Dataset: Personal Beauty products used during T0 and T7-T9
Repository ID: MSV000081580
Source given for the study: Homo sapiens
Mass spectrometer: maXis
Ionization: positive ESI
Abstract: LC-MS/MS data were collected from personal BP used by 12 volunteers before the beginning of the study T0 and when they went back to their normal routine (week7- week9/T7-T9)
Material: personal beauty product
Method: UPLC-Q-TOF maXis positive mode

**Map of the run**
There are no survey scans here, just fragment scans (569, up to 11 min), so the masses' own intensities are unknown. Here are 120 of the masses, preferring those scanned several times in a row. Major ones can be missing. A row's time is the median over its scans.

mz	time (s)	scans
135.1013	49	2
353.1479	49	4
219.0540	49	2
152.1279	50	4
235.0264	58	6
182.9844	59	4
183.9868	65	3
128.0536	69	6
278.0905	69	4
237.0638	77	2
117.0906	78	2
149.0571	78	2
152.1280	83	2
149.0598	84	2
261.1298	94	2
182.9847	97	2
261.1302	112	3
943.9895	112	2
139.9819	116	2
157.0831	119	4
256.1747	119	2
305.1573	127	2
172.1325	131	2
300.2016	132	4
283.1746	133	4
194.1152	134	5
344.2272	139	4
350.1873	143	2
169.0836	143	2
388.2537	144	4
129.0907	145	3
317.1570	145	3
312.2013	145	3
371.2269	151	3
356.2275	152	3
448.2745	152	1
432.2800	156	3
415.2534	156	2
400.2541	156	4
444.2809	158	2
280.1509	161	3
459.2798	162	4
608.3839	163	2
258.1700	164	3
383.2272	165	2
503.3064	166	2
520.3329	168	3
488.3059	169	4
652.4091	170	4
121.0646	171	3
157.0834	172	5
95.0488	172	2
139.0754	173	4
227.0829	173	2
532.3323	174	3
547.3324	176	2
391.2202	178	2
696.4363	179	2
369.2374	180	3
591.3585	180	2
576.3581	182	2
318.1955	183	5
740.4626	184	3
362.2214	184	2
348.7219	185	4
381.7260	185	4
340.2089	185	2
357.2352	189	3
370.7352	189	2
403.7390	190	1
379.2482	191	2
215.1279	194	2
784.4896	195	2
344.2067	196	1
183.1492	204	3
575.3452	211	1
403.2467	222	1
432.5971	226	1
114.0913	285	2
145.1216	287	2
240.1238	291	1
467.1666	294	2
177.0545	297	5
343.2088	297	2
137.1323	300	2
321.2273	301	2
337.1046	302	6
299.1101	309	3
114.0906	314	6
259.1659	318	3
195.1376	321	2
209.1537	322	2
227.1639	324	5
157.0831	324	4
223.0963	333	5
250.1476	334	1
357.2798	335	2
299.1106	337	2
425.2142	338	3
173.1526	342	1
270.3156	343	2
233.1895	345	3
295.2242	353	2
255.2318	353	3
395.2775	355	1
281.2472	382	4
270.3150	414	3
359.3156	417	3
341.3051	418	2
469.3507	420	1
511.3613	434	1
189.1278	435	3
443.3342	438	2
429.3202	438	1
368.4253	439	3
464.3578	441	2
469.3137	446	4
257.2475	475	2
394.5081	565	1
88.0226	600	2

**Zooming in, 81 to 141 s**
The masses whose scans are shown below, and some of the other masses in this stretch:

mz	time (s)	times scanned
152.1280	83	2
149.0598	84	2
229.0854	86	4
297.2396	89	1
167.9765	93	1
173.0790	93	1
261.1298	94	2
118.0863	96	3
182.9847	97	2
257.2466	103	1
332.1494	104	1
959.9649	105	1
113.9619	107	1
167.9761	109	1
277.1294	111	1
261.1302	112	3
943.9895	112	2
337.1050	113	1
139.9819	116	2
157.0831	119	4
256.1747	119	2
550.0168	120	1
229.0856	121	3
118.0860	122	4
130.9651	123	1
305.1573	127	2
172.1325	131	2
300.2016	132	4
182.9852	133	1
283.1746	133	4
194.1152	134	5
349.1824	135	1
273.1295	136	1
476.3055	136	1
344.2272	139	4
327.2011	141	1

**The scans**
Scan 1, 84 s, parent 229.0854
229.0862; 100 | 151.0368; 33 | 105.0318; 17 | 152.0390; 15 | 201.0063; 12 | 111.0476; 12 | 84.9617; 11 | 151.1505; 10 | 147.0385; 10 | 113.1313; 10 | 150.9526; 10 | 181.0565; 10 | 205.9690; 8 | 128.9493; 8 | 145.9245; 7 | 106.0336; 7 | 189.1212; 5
Best ion formula, uncertain: C14H13O3+. Much of the strong signal is not assigned to this ion.

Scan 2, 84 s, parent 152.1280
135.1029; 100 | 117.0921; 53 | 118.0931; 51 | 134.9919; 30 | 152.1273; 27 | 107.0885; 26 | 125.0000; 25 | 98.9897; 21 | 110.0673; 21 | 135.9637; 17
The ion is C6H18NO3+. This scan alone may not settle the call.

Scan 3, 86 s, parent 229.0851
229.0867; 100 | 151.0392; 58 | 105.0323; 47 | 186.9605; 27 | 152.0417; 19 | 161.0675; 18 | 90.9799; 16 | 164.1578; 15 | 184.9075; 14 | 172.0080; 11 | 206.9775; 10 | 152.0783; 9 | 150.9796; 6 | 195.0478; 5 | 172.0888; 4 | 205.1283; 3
Best ion formula, uncertain: C14H13O3+.

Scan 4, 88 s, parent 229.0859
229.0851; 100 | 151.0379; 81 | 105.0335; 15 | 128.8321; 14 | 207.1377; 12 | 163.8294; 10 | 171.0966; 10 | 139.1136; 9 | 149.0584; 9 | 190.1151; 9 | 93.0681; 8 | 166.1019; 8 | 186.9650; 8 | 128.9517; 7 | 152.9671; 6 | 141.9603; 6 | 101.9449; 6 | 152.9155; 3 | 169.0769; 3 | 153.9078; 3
[M+H]+ of C14H12O3; a weak lead is oxybenzone, COc1ccc(C(=O)c2ccccc2)c(O)c1 or something close to it.
Chance of each structure for C14H12O3 [M+H]+:
- oxybenzone, COc1ccc(C(=O)c2ccccc2)c(O)c1: 44%
- (2-hydroxy-5-methoxyphenyl)-phenylmethanone, COc1ccc(O)c(C(=O)c2ccccc2)c1: 5%
- (2,5-dihydroxy-3-methylphenyl)-phenylmethanone, Cc1cc(O)cc(C(=O)c2ccccc2)c1O: 3%
- something else: 48%
Assigned peaks:
- 105.0335 C7H5O+
- 149.0584 C9H9O2+ (loss of C5H4O)
- 151.0379 C8H7O3+ (loss of C6H6)
- 229.0851 C14H13O3+ (precursor)

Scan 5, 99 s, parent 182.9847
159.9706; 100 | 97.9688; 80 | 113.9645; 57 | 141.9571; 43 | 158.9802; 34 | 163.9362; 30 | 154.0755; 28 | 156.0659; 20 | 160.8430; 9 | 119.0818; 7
Likely inorganic or metal-containing ion.

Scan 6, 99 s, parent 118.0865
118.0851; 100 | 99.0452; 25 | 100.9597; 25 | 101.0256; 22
Best ion formula, uncertain: C5H12NO2+.

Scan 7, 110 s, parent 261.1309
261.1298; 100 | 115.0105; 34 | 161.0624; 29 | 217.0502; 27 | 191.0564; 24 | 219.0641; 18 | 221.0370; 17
The ion is C10H22NaO6+. Another ion of the same compound would help confirm this.

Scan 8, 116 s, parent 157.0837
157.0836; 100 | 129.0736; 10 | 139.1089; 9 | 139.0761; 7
The ion is C6H14NaO3+. Another ion of the same compound would help confirm this.

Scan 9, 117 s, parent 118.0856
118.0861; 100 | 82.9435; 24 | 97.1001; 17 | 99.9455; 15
The ion is C5H12NO2+. This scan alone may not settle the call.

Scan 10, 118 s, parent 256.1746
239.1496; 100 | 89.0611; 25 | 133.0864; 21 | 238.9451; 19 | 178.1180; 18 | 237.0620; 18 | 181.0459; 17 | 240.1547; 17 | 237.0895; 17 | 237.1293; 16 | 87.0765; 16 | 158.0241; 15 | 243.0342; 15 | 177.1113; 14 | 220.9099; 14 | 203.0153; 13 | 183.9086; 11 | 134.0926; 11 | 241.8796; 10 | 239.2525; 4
The ion is C10H26NO6+. This scan alone may not settle the call.

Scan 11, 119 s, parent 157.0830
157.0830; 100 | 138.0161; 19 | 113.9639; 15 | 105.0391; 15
Best ion formula, uncertain: C6H14NaO3+. Another ion of the same compound would help confirm this.

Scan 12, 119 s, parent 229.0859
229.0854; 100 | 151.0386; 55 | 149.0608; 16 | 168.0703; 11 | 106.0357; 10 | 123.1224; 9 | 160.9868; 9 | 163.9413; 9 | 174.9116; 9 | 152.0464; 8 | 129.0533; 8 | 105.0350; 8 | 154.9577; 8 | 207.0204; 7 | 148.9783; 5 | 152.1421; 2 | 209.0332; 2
C14H13O3+; most likely C14H12O3 as [M+H]+. No structure assigned.
Chance of each structure for C14H12O3 [M+H]+:
- oxybenzone, COc1ccc(C(=O)c2ccccc2)c(O)c1: 44%
- (2-hydroxy-5-methoxyphenyl)-phenylmethanone, COc1ccc(O)c(C(=O)c2ccccc2)c1: 5%
- something else: 51%
Assigned peaks:
- 129.0533 C6H9O3+
- 149.0608 C9H9O2+ (loss of C5H4O)
- 151.0386 C8H7O3+ (loss of C6H6)
- 229.0854 C14H13O3+ (precursor)

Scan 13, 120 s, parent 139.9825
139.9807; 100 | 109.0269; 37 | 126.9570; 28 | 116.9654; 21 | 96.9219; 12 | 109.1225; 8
Likely inorganic or metal-containing ion. This scan alone may not settle the call.

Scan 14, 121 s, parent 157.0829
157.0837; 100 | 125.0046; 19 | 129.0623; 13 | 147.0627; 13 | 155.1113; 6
Best ion formula, uncertain: C6H14NaO3+. Another ion of the same compound would help confirm this.

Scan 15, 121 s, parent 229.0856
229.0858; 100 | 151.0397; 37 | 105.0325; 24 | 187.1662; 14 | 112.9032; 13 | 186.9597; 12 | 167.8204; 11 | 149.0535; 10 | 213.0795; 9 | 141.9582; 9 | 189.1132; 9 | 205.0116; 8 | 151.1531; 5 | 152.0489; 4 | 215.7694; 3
C14H13O3+; most likely C14H12O3 as [M+H]+. No structure assigned.

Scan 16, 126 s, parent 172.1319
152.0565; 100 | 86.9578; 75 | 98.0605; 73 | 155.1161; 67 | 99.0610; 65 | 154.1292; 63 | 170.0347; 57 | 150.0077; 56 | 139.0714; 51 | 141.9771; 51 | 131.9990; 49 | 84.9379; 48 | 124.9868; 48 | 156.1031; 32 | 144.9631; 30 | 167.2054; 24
Best ion formula, uncertain: C9H18NO2+. This scan alone may not settle the call. Much of the strong signal is not assigned to this ion.

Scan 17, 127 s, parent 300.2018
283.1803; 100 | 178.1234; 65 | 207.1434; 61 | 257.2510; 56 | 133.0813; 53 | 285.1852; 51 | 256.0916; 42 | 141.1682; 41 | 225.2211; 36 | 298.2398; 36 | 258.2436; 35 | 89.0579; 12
Best ion formula, uncertain: C12H30NO7+. This scan alone may not settle the call. Much of the strong signal is not assigned to this ion.

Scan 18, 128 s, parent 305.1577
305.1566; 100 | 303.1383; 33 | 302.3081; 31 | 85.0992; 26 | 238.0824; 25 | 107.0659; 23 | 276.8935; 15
The ion is C12H26NaO7+. Another ion of the same compound would help confirm this.

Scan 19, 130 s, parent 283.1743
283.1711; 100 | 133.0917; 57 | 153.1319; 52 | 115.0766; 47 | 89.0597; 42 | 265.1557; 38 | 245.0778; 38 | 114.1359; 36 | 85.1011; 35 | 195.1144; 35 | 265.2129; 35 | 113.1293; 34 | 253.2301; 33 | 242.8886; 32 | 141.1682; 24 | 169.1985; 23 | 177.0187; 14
Low-mass fragments fit 115.0766 C6H11O2+, 89.0597 C4H9O2+, 85.1011 C6H13+.

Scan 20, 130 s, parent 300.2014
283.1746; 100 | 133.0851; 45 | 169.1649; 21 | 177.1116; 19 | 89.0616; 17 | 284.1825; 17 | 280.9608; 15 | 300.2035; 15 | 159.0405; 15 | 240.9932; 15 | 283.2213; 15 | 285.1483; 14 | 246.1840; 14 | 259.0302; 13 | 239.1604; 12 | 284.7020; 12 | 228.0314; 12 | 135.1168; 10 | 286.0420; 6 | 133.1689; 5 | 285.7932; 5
Best ion formula, uncertain: C12H30NO7+. Another ion of the same compound would help confirm this.

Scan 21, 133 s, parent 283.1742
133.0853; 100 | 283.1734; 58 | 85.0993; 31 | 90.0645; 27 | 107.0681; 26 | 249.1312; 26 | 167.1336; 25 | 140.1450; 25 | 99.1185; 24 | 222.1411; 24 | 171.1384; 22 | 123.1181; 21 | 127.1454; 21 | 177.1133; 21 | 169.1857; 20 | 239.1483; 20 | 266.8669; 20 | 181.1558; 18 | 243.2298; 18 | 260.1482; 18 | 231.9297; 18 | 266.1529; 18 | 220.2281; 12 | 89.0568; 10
The ion is C12H27O7+. This scan alone may not settle the call. Much of the strong signal is not assigned to this ion.

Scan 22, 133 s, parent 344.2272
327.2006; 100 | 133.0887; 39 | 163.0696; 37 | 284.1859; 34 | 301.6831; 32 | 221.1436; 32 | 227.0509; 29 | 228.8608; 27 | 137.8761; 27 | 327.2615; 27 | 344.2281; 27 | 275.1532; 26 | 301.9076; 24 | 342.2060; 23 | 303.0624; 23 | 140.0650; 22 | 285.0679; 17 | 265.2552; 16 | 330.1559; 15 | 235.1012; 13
The ion is C14H34NO8+. This scan alone may not settle the call. Much of the strong signal is not assigned to this ion.

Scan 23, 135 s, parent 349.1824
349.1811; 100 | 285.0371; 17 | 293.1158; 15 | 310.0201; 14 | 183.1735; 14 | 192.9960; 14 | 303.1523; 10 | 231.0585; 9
The ion is C14H30NaO8+. Another ion of the same compound would help confirm this.

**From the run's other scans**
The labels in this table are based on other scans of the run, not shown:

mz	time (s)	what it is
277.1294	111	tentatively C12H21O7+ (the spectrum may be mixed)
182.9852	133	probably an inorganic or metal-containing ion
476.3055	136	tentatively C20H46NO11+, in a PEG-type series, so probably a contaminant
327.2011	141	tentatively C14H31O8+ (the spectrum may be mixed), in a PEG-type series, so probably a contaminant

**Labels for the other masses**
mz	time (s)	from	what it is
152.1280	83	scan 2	probably C6H18NO3+
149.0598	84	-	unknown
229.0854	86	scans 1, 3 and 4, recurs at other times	tentatively oxybenzone or an isomer, C14H12O3 [M+H]+ (perhaps background, or a peak's tail)
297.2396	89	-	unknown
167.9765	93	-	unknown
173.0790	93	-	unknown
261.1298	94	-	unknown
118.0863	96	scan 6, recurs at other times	tentatively C5H12NO2+ (perhaps background, or a peak's tail)
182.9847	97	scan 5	probably an inorganic or metal-containing ion
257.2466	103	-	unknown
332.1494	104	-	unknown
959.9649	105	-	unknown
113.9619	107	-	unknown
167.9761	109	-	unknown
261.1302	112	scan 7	probably C10H22NaO6+
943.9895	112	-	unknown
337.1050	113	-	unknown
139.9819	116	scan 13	probably an inorganic or metal-containing ion
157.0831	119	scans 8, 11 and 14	probably C6H14NaO3+
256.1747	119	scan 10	probably C10H26NO6+, in a PEG-type series, so probably a contaminant
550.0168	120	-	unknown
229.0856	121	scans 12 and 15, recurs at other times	probably C14H12O3 [M+H]+ (perhaps background, or a peak's tail)
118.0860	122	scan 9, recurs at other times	probably C5H12NO2+ (perhaps background, or a peak's tail)
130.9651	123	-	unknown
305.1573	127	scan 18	probably C12H26NaO7+
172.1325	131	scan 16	tentatively C9H18NO2+ (the spectrum may be mixed)
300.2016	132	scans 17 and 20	tentatively C12H30NO7+ (the spectrum may be mixed), in a PEG-type series, so probably a contaminant
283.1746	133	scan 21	probably C12H27O7+ (the spectrum may be mixed), in a PEG-type series, so probably a contaminant
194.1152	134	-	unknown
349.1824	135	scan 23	probably C14H30NaO8+
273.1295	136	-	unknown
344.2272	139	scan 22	probably C14H34NO8+ (the spectrum may be mixed), in a PEG-type series, so probably a contaminant